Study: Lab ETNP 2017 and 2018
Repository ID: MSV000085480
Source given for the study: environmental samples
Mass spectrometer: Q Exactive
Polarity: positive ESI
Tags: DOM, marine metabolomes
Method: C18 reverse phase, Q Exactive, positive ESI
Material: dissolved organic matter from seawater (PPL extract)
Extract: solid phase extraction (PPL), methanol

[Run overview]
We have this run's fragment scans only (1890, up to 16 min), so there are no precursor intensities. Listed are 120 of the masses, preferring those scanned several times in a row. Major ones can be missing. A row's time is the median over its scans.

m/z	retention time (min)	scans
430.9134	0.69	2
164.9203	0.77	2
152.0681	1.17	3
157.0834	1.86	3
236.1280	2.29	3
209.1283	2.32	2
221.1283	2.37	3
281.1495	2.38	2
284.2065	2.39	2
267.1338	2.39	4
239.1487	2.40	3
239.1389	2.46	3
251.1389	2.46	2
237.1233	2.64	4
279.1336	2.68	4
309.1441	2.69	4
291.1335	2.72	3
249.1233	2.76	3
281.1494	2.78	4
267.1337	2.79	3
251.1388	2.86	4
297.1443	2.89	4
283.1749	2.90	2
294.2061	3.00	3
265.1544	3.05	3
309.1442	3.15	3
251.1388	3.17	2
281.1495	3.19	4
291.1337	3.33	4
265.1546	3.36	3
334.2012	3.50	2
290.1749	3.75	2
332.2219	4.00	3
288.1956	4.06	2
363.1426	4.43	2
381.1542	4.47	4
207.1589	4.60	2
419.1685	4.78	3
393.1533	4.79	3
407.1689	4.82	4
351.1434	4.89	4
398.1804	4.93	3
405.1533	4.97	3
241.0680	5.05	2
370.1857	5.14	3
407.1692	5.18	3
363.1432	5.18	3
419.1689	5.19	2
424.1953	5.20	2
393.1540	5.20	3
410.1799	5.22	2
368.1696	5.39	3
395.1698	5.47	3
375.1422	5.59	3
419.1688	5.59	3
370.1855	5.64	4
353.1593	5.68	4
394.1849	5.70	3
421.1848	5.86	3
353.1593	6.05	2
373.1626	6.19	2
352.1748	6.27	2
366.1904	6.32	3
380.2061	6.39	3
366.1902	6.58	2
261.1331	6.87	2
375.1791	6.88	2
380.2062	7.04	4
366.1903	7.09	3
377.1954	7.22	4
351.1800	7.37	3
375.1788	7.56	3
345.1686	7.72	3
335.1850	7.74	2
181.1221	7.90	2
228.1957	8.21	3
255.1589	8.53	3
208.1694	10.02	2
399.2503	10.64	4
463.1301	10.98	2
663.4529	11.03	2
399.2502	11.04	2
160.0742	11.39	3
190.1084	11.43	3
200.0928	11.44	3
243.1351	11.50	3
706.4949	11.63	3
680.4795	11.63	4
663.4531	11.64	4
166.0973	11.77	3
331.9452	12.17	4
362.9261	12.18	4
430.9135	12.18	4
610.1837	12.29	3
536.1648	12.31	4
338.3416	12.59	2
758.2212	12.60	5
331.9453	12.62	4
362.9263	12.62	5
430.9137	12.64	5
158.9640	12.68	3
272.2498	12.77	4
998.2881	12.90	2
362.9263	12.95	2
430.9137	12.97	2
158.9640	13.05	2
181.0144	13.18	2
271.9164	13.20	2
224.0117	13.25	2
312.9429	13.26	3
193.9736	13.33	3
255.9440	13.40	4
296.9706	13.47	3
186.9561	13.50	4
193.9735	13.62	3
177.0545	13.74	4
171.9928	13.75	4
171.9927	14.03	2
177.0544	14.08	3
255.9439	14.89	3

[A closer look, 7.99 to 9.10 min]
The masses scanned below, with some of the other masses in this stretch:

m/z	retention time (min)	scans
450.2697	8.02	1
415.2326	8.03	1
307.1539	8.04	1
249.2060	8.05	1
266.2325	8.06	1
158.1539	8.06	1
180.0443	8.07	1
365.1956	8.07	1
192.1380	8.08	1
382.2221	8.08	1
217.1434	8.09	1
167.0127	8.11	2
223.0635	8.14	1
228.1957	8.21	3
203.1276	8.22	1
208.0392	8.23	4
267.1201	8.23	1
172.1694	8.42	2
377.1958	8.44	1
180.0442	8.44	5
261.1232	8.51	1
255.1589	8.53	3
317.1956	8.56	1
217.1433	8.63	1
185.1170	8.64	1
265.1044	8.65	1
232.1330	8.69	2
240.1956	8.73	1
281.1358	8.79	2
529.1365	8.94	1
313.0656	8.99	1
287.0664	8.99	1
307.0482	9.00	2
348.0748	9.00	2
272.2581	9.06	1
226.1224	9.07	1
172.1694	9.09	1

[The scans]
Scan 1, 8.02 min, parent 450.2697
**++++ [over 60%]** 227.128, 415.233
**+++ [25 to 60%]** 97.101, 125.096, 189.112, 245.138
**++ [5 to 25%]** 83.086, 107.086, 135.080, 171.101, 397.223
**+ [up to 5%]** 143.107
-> Ion formula probably C21H40NO9+.
Peaks:
415.233 C21H35O8+ (H2O + NH3 lost)
397.223 C21H33O7+ (2 H2O + NH3 lost)
245.138 C12H21O5+
227.128 C12H19O4+
189.112 C9H17O4+
171.101 C9H15O3+
143.107 C8H15O2+
135.080 C9H11O+
125.096 C8H13O+
107.086 C8H11+
97.101 C7H13+
83.086 C6H11+

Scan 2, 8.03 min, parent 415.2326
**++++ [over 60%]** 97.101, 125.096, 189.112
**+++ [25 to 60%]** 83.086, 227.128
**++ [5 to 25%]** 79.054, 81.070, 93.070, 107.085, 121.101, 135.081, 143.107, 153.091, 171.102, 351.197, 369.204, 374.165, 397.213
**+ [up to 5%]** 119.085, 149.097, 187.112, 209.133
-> Composition C21H35O8+; not identified further. Confidence 0.94.
Peaks:
227.128 C12H19O4+
209.133 C16H17+
189.112 C9H17O4+
187.112 C13H15O+
171.102 C9H15O3+
153.091 C9H13O2+
143.107 C8H15O2+
135.081 C9H11O+
125.096 C8H13O+
121.101 C9H13+
119.085 C9H11+
107.085 C8H11+
97.101 C7H13+
93.070 C7H9+
83.086 C6H11+
81.070 C6H9+
79.054 C6H7+

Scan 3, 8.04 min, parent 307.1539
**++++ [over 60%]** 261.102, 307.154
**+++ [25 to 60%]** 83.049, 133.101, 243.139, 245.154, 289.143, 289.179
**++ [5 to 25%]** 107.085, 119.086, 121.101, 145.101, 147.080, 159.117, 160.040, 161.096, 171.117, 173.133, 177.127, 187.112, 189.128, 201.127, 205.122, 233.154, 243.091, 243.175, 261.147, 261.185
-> C17H23O5+; most likely C17H22O5 as [M+H]+. No structure assigned. Confidence 0.76.
Structure candidates for C17H22O5 [M+H]+, most likely first:
Tenulin, CC1CC2OC(=O)C3(C)C2C(OC3(C)O)C2(C)C(=O)C=CC12, p=28%
other, p=72%
Peaks:
307.154 precursor
289.143 C17H21O4+ (H2O lost)
245.154 C16H21O2+ (CH2O3 lost)
233.154 C15H21O2+ (C2H2O3 lost)
205.122 C13H17O2+
201.127 C14H17O+
189.128 C13H17O+
187.112 C13H15O+
177.127 C12H17O+
173.133 C13H17+
171.117 C13H15+
161.096 C11H13O+
159.117 C12H15+
147.080 C10H11O+
145.101 C11H13+
133.101 C10H13+
121.101 C9H13+
119.086 C9H11+
107.085 C8H11+
83.049 C5H7O+

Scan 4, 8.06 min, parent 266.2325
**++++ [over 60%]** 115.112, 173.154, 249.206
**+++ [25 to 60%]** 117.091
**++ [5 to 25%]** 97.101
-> Likely Tri(propylene glycol) butyl ether, CCCCOCC(C)OCC(C)OCC(C)O (C13H28O4, [M+NH4]+). Confidence 0.71. Class: Organooxygen compounds.
Structure candidates for C13H28O4 [M+NH4]+, most likely first:
Tri(propylene glycol) butyl ether, CCCCOCC(C)OCC(C)OCC(C)O, p=71%
3-[3-(3-butoxypropoxy)propoxy]propan-1-ol, CCCCOCCCOCCCOCCCO, p=8%
other, p=21%
Peaks:
249.206 C13H29O4+ (NH3 lost)
173.154 C10H21O2+
117.091 C6H13O2+
115.112 C7H15O+
97.101 C7H13+

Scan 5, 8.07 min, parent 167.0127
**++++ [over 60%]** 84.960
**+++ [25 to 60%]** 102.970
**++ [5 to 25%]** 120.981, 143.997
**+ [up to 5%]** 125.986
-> Reads as inorganic or metal-containing ion. Confidence 0.80.

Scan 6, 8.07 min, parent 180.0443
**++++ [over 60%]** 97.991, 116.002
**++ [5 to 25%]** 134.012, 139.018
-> Likely calcium adduct ion: CaC6H10N3O+. Confidence 0.90.

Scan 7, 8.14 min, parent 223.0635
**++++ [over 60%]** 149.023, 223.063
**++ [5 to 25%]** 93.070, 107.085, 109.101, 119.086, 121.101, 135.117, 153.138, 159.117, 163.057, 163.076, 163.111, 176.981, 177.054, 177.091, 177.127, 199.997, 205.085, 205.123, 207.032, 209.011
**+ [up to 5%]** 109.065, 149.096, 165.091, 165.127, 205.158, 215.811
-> Ion formula probably C9H19S3+. This scan alone may not settle the call.

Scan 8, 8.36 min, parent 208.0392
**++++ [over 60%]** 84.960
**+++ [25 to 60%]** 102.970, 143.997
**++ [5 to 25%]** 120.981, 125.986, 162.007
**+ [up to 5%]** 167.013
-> Likely calcium adduct ion: CaC7H10N3O2+. Confidence 0.80.

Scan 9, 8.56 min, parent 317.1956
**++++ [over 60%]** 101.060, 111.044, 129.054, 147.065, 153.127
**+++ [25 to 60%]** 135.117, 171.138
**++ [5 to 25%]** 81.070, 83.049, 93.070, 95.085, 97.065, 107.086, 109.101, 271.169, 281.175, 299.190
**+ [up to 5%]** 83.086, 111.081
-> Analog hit: 3-hydroxydecanoyl glutamic acid | CCCCCCCC(O)CC(=O)NC(CCC(=O)O)C(=O)O | [M+H]+ | delta -0.9952 | +CH -N. 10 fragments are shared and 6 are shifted. Formula C16H28O6, [M+H]+. Treat the relationship as a lead only.
Peaks:
281.175 C16H25O4+ (2 H2O lost)
153.127 C10H17O+
147.065 C6H11O4+
135.117 C10H15+
129.054 C6H9O3+
109.101 C8H13+
107.086 C8H11+
101.060 C5H9O2+
97.065 C6H9O+
95.085 C7H11+
93.070 C7H9+
83.086 C6H11+
83.049 C5H7O+
81.070 C6H9+

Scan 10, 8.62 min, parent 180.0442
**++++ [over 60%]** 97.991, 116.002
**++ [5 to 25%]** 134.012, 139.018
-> Likely calcium adduct ion: CaC6H10N3O+. Confidence 0.79.

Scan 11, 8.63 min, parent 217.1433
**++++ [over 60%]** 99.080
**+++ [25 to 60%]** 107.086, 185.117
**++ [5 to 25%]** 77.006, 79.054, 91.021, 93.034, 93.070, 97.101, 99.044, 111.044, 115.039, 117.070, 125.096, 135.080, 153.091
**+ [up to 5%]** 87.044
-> C11H21O4+; most likely C11H20O4 as [M+H]+. No structure assigned. Confidence 0.98.
Peaks:
185.117 C10H17O3+ (CH4O lost)
153.091 C9H13O2+
135.080 C9H11O+
125.096 C8H13O+ (C3H8O3 lost)
117.070 C9H9+
115.039 C5H7O3+
111.044 C6H7O2+
107.086 C8H11+
99.080 C6H11O+
99.044 C5H7O2+
97.101 C7H13+
93.070 C7H9+
93.034 C6H5O+
87.044 C4H7O2+
79.054 C6H7+

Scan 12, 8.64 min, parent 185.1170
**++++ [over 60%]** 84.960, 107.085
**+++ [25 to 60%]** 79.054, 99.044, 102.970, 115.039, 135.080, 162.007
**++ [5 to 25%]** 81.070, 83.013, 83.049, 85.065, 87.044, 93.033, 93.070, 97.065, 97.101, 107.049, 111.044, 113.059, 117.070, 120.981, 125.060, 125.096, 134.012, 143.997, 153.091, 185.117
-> C10H17O3+; most likely C10H16O3 as [M+H]+. No structure assigned. Confidence 0.79.
Peaks:
185.117 precursor
153.091 C9H13O2+ (CH4O lost)
135.080 C9H11O+
125.096 C8H13O+ (C2H4O2 lost)
125.060 C7H9O2+ (C3H8O lost)
117.070 C9H9+
115.039 C5H7O3+ (C5H10 lost)
113.059 C6H9O2+ (C4H8O lost)
111.044 C6H7O2+ (C4H10O lost)
107.085 C8H11+ (C2H6O3 lost)
107.049 C7H7O+
99.044 C5H7O2+ (C5H10O lost)
97.101 C7H13+ (C3H4O3 lost)
97.065 C6H9O+ (C4H8O2 lost)
93.070 C7H9+ (C3H8O3 lost)
93.033 C6H5O+
87.044 C4H7O2+ (C6H10O lost)
85.065 C5H9O+
83.049 C5H7O+
83.013 C4H3O2+
81.070 C6H9+
79.054 C6H7+

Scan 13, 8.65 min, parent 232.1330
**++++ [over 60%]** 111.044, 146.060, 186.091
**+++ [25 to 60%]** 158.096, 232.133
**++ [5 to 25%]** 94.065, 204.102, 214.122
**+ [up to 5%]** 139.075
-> C14H18NO2+; most likely C14H17NO2 as [M+H]+. No structure assigned. Confidence 0.72.
Peaks:
232.133 precursor
214.122 C14H16NO+ (H2O lost)
204.102 C12H14NO2+ (C2H4 lost)
186.091 C12H12NO+ (C2H6O lost)
158.096 C11H12N+ (C3H6O2 lost)
146.060 C9H8NO+ (C5H10O lost)
139.075 C8H11O2+ (C6H7N lost)
111.044 C6H7O2+
94.065 C6H8N+

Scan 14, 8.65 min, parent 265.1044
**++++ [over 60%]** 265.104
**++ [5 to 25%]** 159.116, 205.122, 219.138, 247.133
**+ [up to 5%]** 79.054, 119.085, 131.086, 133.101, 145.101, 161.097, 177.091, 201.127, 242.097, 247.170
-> Ion formula probably C12H18NaO5+. This scan alone may not settle the call.

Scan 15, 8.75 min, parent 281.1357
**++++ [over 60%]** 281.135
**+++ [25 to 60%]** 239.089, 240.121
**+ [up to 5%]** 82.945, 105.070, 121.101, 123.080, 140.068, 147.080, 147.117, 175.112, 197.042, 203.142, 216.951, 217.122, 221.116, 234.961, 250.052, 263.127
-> Ion formula probably C13H22NaO5+. This scan alone may not settle the call. Confidence 0.80.
Peaks:
281.135 precursor
239.089 C10H16NaO5+ (C3H6 lost)
197.042 C7H10NaO5+ (C6H12 lost)
175.112 C12H15O+
147.117 C11H15+
147.080 C10H11O+
123.080 C8H11O+
121.101 C9H13+
105.070 C8H9+

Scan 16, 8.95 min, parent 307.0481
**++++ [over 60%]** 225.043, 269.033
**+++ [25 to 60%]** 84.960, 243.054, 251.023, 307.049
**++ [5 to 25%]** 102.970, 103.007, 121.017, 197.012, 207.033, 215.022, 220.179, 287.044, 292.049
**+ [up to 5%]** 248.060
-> Reads as metal adduct ion. Confidence 0.87.

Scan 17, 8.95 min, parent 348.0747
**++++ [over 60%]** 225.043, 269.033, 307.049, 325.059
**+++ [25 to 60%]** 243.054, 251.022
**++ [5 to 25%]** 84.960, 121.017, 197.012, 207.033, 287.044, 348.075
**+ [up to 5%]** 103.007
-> Reads as metal adduct ion. Confidence 0.64.

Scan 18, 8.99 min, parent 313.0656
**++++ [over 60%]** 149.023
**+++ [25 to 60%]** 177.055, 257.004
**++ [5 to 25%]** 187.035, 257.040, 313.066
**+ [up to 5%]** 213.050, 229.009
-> Precursor loses C4H8 to 257.004. Tentative formulas, best first: C14H18O4PS+, score 0.50; C12H13N2O8+, score 0.21.

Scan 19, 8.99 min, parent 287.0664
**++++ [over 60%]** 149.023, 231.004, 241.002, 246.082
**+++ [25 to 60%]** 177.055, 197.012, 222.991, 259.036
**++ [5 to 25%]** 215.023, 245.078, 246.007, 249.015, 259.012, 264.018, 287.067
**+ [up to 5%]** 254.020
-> Precursor loses C2H4 to 259.036, C4H8 to 231.004.

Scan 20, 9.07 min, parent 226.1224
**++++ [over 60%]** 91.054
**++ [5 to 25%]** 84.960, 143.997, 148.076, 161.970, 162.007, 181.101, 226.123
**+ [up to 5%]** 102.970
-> Ion formula probably C15H16NO+. Confidence 0.82.
Peaks:
226.123 precursor
181.101 C14H13+ (CH3NO lost)
148.076 C9H10NO+ (C6H6 lost)
91.054 C7H7+

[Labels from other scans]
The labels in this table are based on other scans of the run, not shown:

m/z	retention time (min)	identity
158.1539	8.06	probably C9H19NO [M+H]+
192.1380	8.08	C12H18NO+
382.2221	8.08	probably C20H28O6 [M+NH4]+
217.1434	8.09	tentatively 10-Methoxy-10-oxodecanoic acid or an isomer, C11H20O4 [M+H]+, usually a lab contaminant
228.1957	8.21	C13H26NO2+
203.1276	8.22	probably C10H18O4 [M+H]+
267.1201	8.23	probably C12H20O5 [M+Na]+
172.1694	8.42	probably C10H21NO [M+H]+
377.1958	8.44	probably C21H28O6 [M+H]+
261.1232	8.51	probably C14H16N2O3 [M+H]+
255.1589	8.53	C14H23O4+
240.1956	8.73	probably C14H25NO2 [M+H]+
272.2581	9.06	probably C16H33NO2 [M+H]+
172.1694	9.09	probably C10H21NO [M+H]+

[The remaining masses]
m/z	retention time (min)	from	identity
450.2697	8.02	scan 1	tentatively C21H40NO9+
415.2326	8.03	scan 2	C21H35O8+
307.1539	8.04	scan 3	probably C17H22O5 [M+H]+
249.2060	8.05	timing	probably [M+H]+ of the molecule that gives 266.2325 (likely Tri(propylene glycol) butyl ether), usually a lab contaminant
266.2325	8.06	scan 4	likely Tri(propylene glycol) butyl ether, C13H28O4 [M+NH4]+, usually a lab contaminant
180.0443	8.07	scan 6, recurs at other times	probably a calcium adduct ion (perhaps background, or a peak's tail)
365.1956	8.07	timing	probably [M+H]+ of the molecule that gives 382.2221 (C20H28O6)
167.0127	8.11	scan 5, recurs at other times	probably an inorganic or metal-containing ion (perhaps background, or a peak's tail)
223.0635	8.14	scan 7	tentatively C9H19S3+
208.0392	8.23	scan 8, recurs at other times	probably a calcium adduct ion (perhaps background, or a peak's tail)
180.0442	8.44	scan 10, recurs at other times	probably a calcium adduct ion (perhaps background, or a peak's tail)
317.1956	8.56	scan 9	probably C16H28O6 [M+H]+
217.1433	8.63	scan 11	probably C11H20O4 [M+H]+
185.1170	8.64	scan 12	probably C10H16O3 [M+H]+
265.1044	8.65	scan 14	tentatively C12H18NaO5+
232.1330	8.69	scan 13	probably C14H17NO2 [M+H]+
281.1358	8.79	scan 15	tentatively C13H22NaO5+
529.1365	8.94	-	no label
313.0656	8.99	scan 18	no label
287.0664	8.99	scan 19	no label
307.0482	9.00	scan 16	probably a metal adduct ion
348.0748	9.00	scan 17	probably a metal adduct ion
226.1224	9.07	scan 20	tentatively C15H16NO+

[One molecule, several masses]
- At 8.06 min, 2 masses probably come from one molecule, likely Tri(propylene glycol) butyl ether (C13H28O4), usually a lab contaminant: 266.2325 [M+NH4]+ and 249.2060 [M+H]+.
- At 8.08 min, 2 masses probably come from one molecule, C20H28O6: 382.2221 [M+NH4]+ and 365.1956 [M+H]+.